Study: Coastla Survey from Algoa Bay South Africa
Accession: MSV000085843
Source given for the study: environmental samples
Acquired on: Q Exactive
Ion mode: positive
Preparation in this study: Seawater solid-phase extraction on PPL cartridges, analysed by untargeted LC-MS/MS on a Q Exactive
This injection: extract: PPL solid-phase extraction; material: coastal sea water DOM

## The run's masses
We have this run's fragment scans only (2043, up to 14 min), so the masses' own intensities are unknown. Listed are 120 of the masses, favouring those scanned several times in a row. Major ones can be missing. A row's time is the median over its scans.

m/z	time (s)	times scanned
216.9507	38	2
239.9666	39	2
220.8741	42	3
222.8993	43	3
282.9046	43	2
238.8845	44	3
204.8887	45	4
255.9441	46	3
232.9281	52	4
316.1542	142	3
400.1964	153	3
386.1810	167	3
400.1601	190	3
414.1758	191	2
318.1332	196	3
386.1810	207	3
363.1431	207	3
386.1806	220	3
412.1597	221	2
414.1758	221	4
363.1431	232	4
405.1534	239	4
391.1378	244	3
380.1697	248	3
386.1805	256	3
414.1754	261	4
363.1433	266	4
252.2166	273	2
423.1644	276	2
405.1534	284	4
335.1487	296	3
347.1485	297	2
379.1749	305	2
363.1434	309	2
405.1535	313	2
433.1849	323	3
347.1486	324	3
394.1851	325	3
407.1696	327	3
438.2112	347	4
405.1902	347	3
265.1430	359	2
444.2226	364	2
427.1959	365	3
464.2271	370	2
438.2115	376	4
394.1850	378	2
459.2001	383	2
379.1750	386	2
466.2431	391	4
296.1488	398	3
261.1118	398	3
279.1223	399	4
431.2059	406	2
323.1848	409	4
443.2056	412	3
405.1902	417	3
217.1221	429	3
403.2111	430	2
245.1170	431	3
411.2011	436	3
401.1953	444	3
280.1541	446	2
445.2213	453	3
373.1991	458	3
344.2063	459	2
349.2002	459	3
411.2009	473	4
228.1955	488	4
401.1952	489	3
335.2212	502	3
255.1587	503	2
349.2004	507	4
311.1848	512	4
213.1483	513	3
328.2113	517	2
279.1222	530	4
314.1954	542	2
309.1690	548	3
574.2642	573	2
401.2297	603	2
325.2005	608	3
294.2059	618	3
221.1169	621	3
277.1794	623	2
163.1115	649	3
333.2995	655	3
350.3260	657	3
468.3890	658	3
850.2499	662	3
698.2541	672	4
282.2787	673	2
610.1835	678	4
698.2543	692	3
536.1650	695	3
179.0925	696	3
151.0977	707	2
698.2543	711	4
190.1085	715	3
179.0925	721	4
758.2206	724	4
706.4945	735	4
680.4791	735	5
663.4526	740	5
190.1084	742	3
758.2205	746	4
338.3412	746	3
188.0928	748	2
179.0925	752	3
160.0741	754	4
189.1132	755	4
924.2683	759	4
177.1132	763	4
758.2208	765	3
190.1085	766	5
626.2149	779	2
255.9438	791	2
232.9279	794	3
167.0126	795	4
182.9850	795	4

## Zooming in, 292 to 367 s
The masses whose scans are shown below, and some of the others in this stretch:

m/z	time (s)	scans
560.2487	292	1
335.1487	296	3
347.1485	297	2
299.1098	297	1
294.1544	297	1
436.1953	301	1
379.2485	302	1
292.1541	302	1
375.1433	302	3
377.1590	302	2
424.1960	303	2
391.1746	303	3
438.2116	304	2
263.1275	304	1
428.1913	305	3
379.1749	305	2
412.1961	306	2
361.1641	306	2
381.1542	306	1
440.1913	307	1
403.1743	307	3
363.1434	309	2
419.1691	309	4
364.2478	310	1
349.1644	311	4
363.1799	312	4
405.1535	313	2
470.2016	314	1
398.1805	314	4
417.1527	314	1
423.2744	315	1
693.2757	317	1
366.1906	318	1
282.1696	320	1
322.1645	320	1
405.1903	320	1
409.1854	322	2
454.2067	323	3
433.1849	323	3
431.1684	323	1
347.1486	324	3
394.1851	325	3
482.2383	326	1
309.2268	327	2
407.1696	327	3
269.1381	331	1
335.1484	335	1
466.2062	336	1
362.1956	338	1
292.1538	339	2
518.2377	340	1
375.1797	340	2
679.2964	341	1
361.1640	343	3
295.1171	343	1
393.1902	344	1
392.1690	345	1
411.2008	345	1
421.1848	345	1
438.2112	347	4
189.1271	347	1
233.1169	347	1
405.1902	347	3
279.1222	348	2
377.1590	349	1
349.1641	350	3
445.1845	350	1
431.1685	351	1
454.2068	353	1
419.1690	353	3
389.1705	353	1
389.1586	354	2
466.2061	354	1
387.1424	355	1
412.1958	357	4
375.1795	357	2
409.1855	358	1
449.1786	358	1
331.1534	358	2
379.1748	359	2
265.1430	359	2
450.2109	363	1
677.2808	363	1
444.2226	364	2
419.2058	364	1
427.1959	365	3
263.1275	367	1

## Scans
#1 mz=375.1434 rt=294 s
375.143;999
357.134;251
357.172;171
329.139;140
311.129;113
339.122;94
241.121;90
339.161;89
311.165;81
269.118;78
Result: Ion C20H23O7+, likely [M+H]+ of C20H22O7; structure open.
Fragment ions: m/z 269.118 C17H17O3+; m/z 311.129 C19H19O4+ (CH2O2 + H2O lost); m/z 329.139 C19H21O5+ (CH2O2 lost); m/z 339.122 C20H19O5+ (2 H2O lost); m/z 357.134 C20H21O6+ (H2O lost); m/z 375.143 C20H23O7+ (precursor)

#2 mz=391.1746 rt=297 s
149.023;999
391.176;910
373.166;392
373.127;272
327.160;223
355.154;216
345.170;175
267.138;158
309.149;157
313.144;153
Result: Ion C21H27O7+, likely [M+H]+ of C21H26O7; structure open.
Fragment ions: m/z 149.023 C8H5O3+; m/z 267.138 C18H19O2+; m/z 309.149 C20H21O3+; m/z 313.144 C19H21O4+ (C2H6O3 lost); m/z 327.160 C20H23O4+ (CH2O2 + H2O lost); m/z 345.170 C20H25O5+ (CH2O2 lost); m/z 355.154 C21H23O5+ (2 H2O lost); m/z 373.166 C21H25O6+ (H2O lost); m/z 391.176 C21H27O7+ (precursor)

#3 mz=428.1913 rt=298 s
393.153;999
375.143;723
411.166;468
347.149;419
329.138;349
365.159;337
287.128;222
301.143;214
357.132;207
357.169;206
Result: Ion C20H30NO9+, likely [M+NH4]+ of C20H26O9; structure open.

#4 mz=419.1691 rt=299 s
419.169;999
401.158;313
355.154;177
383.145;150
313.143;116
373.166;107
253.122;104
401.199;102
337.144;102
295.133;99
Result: Ion formula C22H27O8+; adduct and structure open.
Fragment ions: m/z 295.133 C19H19O3+; m/z 313.143 C19H21O4+; m/z 337.144 C21H21O4+; m/z 355.154 C21H23O5+ (CH2O2 + H2O lost); m/z 373.166 C21H25O6+ (CH2O2 lost); m/z 419.169 C22H27O8+ (precursor)

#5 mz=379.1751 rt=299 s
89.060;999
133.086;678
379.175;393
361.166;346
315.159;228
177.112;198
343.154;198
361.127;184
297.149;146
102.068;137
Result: Ion formula C20H27O7+; adduct and structure open.
Fragment ions: m/z 89.060 C4H9O2+; m/z 177.112 C8H17O4+; m/z 297.149 C19H21O3+; m/z 315.159 C19H23O4+ (CH2O2 + H2O lost); m/z 343.154 C20H23O5+ (2 H2O lost); m/z 361.166 C20H25O6+ (H2O lost); m/z 379.175 C20H27O7+ (precursor)

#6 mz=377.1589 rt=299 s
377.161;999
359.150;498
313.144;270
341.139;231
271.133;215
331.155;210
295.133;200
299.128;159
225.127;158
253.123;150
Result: Ion formula C20H25O7+; adduct and structure open.
Fragment ions: m/z 253.123 C17H17O2+; m/z 271.133 C17H19O3+; m/z 295.133 C19H19O3+; m/z 299.128 C18H19O4+ (C2H6O3 lost); m/z 313.144 C19H21O4+ (CH2O2 + H2O lost); m/z 331.155 C19H23O5+ (CH2O2 lost); m/z 341.139 C20H21O5+ (2 H2O lost); m/z 359.150 C20H23O6+ (H2O lost); m/z 377.161 C20H25O7+ (precursor)

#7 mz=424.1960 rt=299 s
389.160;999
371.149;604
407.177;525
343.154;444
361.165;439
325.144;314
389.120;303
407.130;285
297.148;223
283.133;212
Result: Ion C21H30NO8+, likely [M+NH4]+ of C21H26O8; structure open.
Fragment ions: m/z 283.133 C18H19O3+; m/z 297.148 C19H21O3+; m/z 325.144 C20H21O4+; m/z 343.154 C20H23O5+; m/z 361.165 C20H25O6+ (CH5NO2 lost); m/z 371.149 C21H23O6+ (2 H2O + NH3 lost); m/z 389.160 C21H25O7+ (H2O + NH3 lost)

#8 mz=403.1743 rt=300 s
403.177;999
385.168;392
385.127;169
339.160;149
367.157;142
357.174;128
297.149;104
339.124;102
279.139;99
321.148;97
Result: Ion C22H27O7+, likely [M+H]+ of C22H26O7; structure open.
Fragment ions: m/z 279.139 C19H19O2+; m/z 297.149 C19H21O3+; m/z 321.148 C21H21O3+; m/z 339.124 C20H19O5+; m/z 339.160 C21H23O4+ (CH2O2 + H2O lost); m/z 403.177 C22H27O7+ (precursor)

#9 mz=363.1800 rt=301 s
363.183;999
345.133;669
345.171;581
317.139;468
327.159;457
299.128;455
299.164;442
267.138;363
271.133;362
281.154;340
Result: Ion C20H27O6+, likely [M+H]+ of C20H26O6; structure open.
Fragment ions: m/z 267.138 C18H19O2+; m/z 271.133 C17H19O3+ (C3H8O3 lost); m/z 281.154 C19H21O2+; m/z 299.128 C18H19O4+; m/z 299.164 C19H23O3+ (CH2O2 + H2O lost); m/z 317.139 C18H21O5+ (C2H6O lost); m/z 327.159 C20H23O4+ (2 H2O lost); m/z 345.171 C20H25O5+ (H2O lost); m/z 363.183 C20H27O6+ (precursor)

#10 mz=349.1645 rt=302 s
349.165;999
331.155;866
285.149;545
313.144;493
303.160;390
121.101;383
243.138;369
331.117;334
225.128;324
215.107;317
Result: Ion formula C19H25O6+; adduct and structure open.
Fragment ions: m/z 121.101 C9H13+; m/z 215.107 C14H15O2+; m/z 225.128 C16H17O+; m/z 243.138 C16H19O2+; m/z 285.149 C18H21O3+ (CH2O2 + H2O lost); m/z 303.160 C18H23O4+ (CH2O2 lost); m/z 313.144 C19H21O4+ (2 H2O lost); m/z 331.155 C19H23O5+ (H2O lost); m/z 349.165 C19H25O6+ (precursor)

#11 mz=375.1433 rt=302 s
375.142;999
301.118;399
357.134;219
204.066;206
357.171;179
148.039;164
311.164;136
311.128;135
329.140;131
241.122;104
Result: Ion C20H23O7+, likely [M+H]+ of C20H22O7; structure open.

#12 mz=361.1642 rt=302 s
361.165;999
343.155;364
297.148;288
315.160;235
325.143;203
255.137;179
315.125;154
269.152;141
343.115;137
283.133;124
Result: Ion formula C20H25O6+; adduct and structure open.
Fragment ions: m/z 283.133 C18H19O3+ (C2H6O3 lost); m/z 297.148 C19H21O3+ (CH2O2 + H2O lost); m/z 315.160 C19H23O4+ (CH2O2 lost); m/z 325.143 C20H21O4+ (2 H2O lost); m/z 343.155 C20H23O5+ (H2O lost); m/z 361.165 C20H25O6+ (precursor)

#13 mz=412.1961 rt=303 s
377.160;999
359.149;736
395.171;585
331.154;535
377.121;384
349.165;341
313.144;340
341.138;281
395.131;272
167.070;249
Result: Ion C20H30NO8+, likely [M+NH4]+ of C20H26O8; structure open.
Fragment ions: m/z 167.070 C9H11O3+; m/z 313.144 C19H21O4+; m/z 331.154 C19H23O5+; m/z 341.138 C20H21O5+; m/z 349.165 C19H25O6+ (CH5NO2 lost); m/z 359.149 C20H23O6+ (2 H2O + NH3 lost); m/z 377.160 C20H25O7+ (H2O + NH3 lost); m/z 395.171 C20H27O8+ (NH3 lost)

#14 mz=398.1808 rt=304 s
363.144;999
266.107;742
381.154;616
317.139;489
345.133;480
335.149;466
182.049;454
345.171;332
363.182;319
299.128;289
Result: Ion C19H28NO8+, likely [M+NH4]+ of C19H24O8; structure open.
Fragment ions: m/z 299.128 C18H19O4+; m/z 317.139 C18H21O5+; m/z 335.149 C18H23O6+ (CH5NO2 lost); m/z 345.133 C19H21O6+ (2 H2O + NH3 lost); m/z 363.144 C19H23O7+ (H2O + NH3 lost)

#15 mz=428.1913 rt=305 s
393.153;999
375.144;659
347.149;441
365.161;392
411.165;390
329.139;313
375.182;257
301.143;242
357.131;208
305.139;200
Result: Ion C20H30NO9+, likely [M+NH4]+ of C20H26O9; structure open.
Fragment ions: m/z 301.143 C18H21O4+; m/z 305.139 C17H21O5+; m/z 329.139 C19H21O5+; m/z 347.149 C19H23O6+; m/z 365.161 C19H25O7+ (CH5NO2 lost); m/z 375.144 C20H23O7+ (2 H2O + NH3 lost); m/z 411.165 C20H27O9+ (NH3 lost)

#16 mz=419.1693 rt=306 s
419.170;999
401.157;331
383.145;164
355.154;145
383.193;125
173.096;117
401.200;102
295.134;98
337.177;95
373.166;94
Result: Ion formula C22H27O8+; adduct and structure open.
Fragment ions: m/z 173.096 C12H13O+; m/z 295.134 C19H19O3+; m/z 373.166 C21H25O6+ (CH2O2 lost); m/z 419.170 C22H27O8+ (precursor)

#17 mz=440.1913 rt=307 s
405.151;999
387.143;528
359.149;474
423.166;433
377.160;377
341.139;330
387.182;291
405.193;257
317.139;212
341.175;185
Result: Ion C21H30NO9+, likely [M+NH4]+ of C21H26O9; structure open.
Fragment ions: m/z 317.139 C18H21O5+; m/z 341.139 C20H21O5+; m/z 359.149 C20H23O6+; m/z 377.160 C20H25O7+ (CH5NO2 lost); m/z 387.143 C21H23O7+ (2 H2O + NH3 lost); m/z 423.166 C21H27O9+ (NH3 lost)

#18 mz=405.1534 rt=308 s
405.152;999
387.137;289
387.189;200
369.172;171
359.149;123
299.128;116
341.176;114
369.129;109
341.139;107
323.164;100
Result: Losses from the precursor: CH2O2 to 359.149, CH2O2 + H2O to 341.139.

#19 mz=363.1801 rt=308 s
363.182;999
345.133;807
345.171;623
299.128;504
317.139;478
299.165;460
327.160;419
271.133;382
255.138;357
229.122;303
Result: Ion C20H27O6+, likely [M+H]+ of C20H26O6; structure open.
Fragment ions: m/z 229.122 C15H17O2+; m/z 255.138 C17H19O2+; m/z 271.133 C17H19O3+ (C3H8O3 lost); m/z 299.128 C18H19O4+; m/z 299.165 C19H23O3+ (CH2O2 + H2O lost); m/z 317.139 C18H21O5+ (C2H6O lost); m/z 327.160 C20H23O4+ (2 H2O lost); m/z 345.171 C20H25O5+ (H2O lost); m/z 363.182 C20H27O6+ (precursor)

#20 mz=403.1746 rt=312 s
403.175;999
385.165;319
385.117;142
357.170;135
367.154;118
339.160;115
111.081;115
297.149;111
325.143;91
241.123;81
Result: Ion C22H27O7+, likely [M+H]+ of C22H26O7; structure open.
Candidates for C22H26O7 [M+H]+, with the chance of each: C=C1C(=O)C23C(=O)C(O)C4C(C)(C)C5OCC4(C(=O)C5=COC)C2CCC1C3O (0.06); CC(C)C12OC1C1OC13C1(C)CCC4=C(COC4=O)C1CC1OC13C2(O)C1CO1 (0.05); CC(=O)c1oc(O)c2c1C1CC3OC34C(O)C3(C(C)C)OC3C3OC34C1(C)CC2 (0.04); not listed (0.85)
Fragment ions: m/z 111.081 C7H11O+; m/z 241.123 C16H17O2+; m/z 297.149 C19H21O3+; m/z 325.143 C20H21O4+ (C2H6O3 lost); m/z 339.160 C21H23O4+ (CH2O2 + H2O lost); m/z 357.170 C21H25O5+ (CH2O2 lost); m/z 367.154 C22H23O5+ (2 H2O lost); m/z 385.165 C22H25O6+ (H2O lost); m/z 403.175 C22H27O7+ (precursor)

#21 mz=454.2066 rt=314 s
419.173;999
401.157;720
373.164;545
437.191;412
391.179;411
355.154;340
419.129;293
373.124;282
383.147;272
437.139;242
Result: Tentative composition C22H32NO9+. This scan alone may not settle the call.

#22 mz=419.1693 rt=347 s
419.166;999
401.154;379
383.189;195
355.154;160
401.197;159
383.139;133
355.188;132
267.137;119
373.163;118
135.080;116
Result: Losses from the precursor: CH2O2 + H2O to 355.154.

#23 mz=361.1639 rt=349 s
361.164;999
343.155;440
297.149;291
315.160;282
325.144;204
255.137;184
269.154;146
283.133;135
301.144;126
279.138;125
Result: Ion C20H25O6+, likely [M+H]+ of C20H24O6; structure open.
Fragment ions: m/z 269.154 C18H21O2+ (C2H4O4 lost); m/z 279.138 C19H19O2+; m/z 283.133 C18H19O3+ (C2H6O3 lost); m/z 297.149 C19H21O3+ (CH2O2 + H2O lost); m/z 301.144 C18H21O4+ (C2H4O2 lost); m/z 315.160 C19H23O4+ (CH2O2 lost); m/z 325.144 C20H21O4+ (2 H2O lost); m/z 343.155 C20H23O5+ (H2O lost); m/z 361.164 C20H25O6+ (precursor)

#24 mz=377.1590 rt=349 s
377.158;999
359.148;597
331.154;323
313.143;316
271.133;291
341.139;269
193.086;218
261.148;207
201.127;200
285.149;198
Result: Losses from the precursor: 2 H2O to 341.139, CH2O2 to 331.154, CH2O2 + H2O to 313.143, C6H8O6 to 201.127.

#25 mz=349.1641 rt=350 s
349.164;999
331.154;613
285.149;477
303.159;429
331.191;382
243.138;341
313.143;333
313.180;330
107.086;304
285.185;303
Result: Ion C19H25O6+, likely [M+H]+ of C19H24O6; structure open.
Fragment ions: m/z 107.086 C8H11+; m/z 243.138 C16H19O2+; m/z 285.149 C18H21O3+ (CH2O2 + H2O lost); m/z 303.159 C18H23O4+ (CH2O2 lost); m/z 313.143 C19H21O4+ (2 H2O lost); m/z 349.164 C19H25O6+ (precursor)

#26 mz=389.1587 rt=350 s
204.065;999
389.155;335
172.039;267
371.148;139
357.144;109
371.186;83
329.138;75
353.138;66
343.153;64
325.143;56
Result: Likely metal adduct ion.

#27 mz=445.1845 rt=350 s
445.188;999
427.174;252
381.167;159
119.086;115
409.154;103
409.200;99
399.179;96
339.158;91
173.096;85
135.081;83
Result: Ion C24H29O8+, likely [M+H]+ of C24H28O8; structure open.
Fragment ions: m/z 119.086 C9H11+; m/z 173.096 C12H13O+; m/z 445.188 C24H29O8+ (precursor)

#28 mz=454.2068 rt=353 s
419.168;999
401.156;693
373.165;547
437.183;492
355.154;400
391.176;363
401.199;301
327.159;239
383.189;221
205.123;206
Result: Ion C22H32NO9+, likely [M+NH4]+ of C22H28O9; structure open.
Fragment ions: m/z 205.123 C13H17O2+; m/z 327.159 C20H23O4+; m/z 373.165 C21H25O6+; m/z 391.176 C21H27O7+ (CH5NO2 lost)

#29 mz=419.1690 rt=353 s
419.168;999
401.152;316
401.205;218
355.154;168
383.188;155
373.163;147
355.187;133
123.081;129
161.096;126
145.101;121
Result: Losses from the precursor: CH2O2 + H2O to 355.154. Fragments with one fitting formula: 161.096 C11H13O+, 123.081 C8H11O+.

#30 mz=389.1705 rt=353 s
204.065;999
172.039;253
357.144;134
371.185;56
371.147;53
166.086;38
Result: Ion C20H25N2O6+, likely [M+H]+ of C20H24N2O6; structure open.
Fragment ions: m/z 172.039 C10H6NO2+; m/z 204.065 C11H10NO3+

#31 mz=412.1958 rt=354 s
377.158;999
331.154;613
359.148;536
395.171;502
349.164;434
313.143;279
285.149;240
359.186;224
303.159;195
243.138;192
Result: Ion C20H30NO8+, likely [M+NH4]+ of C20H26O8; structure open.
Fragment ions: m/z 243.138 C16H19O2+; m/z 285.149 C18H21O3+; m/z 303.159 C18H23O4+; m/z 331.154 C19H23O5+; m/z 349.164 C19H25O6+ (CH5NO2 lost); m/z 395.171 C20H27O8+ (NH3 lost)

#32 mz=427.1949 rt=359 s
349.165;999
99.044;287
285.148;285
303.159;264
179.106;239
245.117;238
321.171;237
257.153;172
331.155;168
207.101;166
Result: Ion C21H31O9+, likely [M+H]+ of C21H30O9; structure open.
Fragment ions: m/z 99.044 C5H7O2+; m/z 179.106 C11H15O2+; m/z 285.148 C18H21O3+; m/z 303.159 C18H23O4+; m/z 321.171 C18H25O5+; m/z 331.155 C19H23O5+; m/z 349.165 C19H25O6+ (C2H6O3 lost)

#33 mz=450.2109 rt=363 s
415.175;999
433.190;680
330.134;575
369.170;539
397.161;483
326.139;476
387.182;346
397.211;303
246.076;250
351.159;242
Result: Tentative composition C23H32NO8+.
Fragment ions: m/z 246.076 C13H12NO4+; m/z 330.134 C18H20NO5+; m/z 351.159 C22H23O4+; m/z 369.170 C22H25O5+; m/z 387.182 C22H27O6+ (CH5NO2 lost); m/z 397.211 C20H31NO7+•; m/z 415.175 C23H27O7+ (H2O + NH3 lost)

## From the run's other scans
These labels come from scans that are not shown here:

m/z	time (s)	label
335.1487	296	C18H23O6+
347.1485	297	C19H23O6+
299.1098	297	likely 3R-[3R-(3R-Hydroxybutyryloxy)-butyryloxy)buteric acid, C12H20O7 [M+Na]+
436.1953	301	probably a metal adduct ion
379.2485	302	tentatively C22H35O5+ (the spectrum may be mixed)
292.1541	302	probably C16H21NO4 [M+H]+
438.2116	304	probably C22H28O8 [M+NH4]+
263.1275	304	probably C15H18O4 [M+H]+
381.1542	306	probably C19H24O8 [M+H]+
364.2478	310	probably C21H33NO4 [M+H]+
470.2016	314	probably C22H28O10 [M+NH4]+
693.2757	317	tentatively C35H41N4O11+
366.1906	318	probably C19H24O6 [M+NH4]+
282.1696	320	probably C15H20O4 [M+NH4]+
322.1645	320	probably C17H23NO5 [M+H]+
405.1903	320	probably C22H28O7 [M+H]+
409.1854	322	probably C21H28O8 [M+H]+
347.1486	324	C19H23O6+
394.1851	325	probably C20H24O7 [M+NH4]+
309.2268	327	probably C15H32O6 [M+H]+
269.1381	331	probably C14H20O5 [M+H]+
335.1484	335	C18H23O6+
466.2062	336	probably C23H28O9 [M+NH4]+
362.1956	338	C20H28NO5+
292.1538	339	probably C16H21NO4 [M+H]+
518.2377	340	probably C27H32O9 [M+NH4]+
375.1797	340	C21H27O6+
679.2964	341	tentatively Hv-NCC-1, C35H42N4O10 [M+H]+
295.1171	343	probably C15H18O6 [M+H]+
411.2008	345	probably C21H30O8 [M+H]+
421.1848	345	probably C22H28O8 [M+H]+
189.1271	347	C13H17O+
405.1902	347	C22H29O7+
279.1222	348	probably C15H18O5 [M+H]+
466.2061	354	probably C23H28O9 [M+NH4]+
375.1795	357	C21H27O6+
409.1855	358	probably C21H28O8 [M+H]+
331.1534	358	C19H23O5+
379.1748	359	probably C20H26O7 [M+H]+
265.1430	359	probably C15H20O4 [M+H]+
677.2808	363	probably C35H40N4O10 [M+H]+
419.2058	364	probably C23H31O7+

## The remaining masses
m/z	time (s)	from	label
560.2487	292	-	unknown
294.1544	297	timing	probably [M+NH4]+ of the molecule that gives 299.1098 (C12H20O7)
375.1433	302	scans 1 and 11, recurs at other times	probably C20H22O7 [M+H]+ (perhaps background, or a peak's tail)
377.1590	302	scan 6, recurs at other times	C20H25O7+ (perhaps background, or a peak's tail)
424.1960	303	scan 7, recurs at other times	probably C21H26O8 [M+NH4]+ (perhaps background, or a peak's tail)
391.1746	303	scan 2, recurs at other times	probably C21H26O7 [M+H]+ (perhaps background, or a peak's tail)
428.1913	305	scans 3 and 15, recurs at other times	probably C20H26O9 [M+NH4]+ (perhaps background, or a peak's tail)
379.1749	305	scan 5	C20H27O7+
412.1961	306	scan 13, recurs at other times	probably C20H26O8 [M+NH4]+ (perhaps background, or a peak's tail)
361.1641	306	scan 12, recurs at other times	C20H25O6+ (perhaps background, or a peak's tail)
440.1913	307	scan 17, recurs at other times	probably C21H26O9 [M+NH4]+ (perhaps background, or a peak's tail)
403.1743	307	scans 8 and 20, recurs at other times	probably C22H26O7 [M+H]+ (perhaps background, or a peak's tail)
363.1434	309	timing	probably [M+H-H2O]+ of the molecule that gives 381.1542 (C19H24O8)
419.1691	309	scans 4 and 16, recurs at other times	C22H27O8+ (perhaps background, or a peak's tail)
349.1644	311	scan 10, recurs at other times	C19H25O6+ (perhaps background, or a peak's tail)
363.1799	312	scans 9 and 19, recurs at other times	probably C20H26O6 [M+H]+ (perhaps background, or a peak's tail)
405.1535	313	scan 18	unknown
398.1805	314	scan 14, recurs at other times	probably C19H24O8 [M+NH4]+ (perhaps background, or a peak's tail)
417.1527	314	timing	probably [M+H-2H2O]+ of the molecule that gives 470.2016 (C22H28O10)
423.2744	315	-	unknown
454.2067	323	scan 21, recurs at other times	tentatively C22H32NO9+ (perhaps background, or a peak's tail)
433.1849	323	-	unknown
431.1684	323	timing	probably [M+Na]+ of the molecule that gives 409.1854 (C21H28O8)
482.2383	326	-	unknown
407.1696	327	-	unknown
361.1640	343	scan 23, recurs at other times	probably C20H24O6 [M+H]+ (perhaps background, or a peak's tail)
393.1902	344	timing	probably [M+H-H2O]+ of the molecule that gives 411.2008 (C21H30O8)
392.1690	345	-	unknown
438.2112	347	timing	probably [M+NH4]+ of the molecule that gives 421.1848 (C22H28O8)
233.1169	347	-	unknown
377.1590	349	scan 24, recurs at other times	unknown (perhaps background, or a peak's tail)
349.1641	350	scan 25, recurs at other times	probably C19H24O6 [M+H]+ (perhaps background, or a peak's tail)
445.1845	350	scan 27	probably C24H28O8 [M+H]+
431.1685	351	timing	probably [M+H-H2O]+ of the molecule that gives 466.2061 (C23H28O9)
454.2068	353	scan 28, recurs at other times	probably C22H28O9 [M+NH4]+ (perhaps background, or a peak's tail)
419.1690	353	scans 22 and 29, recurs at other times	unknown (perhaps background, or a peak's tail)
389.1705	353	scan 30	probably C20H24N2O6 [M+H]+
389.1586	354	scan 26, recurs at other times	probably a metal adduct ion (perhaps background, or a peak's tail)
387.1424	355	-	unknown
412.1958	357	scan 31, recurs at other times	probably C20H26O8 [M+NH4]+ (perhaps background, or a peak's tail)
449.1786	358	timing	probably [M+H]+ of the molecule that gives 466.2061 (C23H28O9)
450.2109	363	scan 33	tentatively C23H32NO8+
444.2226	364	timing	probably [M+NH4]+ of the molecule that gives 427.1959 (C21H30O9)
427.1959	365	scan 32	probably C21H30O9 [M+H]+
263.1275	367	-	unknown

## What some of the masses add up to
- At 297 s, 2 masses probably come from one molecule, likely 3R-[3R-(3R-Hydroxybutyryloxy)-butyryloxy)buteric acid (C12H20O7): 299.1098 [M+Na]+ and 294.1544 [M+NH4]+.
- At 306 s, 2 masses probably come from one molecule, C19H24O8: 381.1542 [M+H]+ and 363.1434 [M+H-H2O]+.
- At 314 s, 2 masses probably come from one molecule, C22H28O10: 470.2016 [M+NH4]+ and 417.1527 [M+H-2H2O]+.
- At 322 s, 2 masses probably come from one molecule, C21H28O8: 409.1854 [M+H]+ and 431.1684 [M+Na]+.
- At 345 s, 2 masses probably come from one molecule, C21H30O8: 411.2008 [M+H]+ and 393.1902 [M+H-H2O]+.
- At 345 s, 2 masses probably come from one molecule, C22H28O8: 421.1848 [M+H]+ and 438.2112 [M+NH4]+.
- At 354 s, 3 masses probably come from one molecule, C23H28O9: 466.2061 [M+NH4]+, 449.1786 [M+H]+ and 431.1685 [M+H-H2O]+.
- At 365 s, 2 masses probably come from one molecule, C21H30O9: 427.1959 [M+H]+ and 444.2226 [M+NH4]+.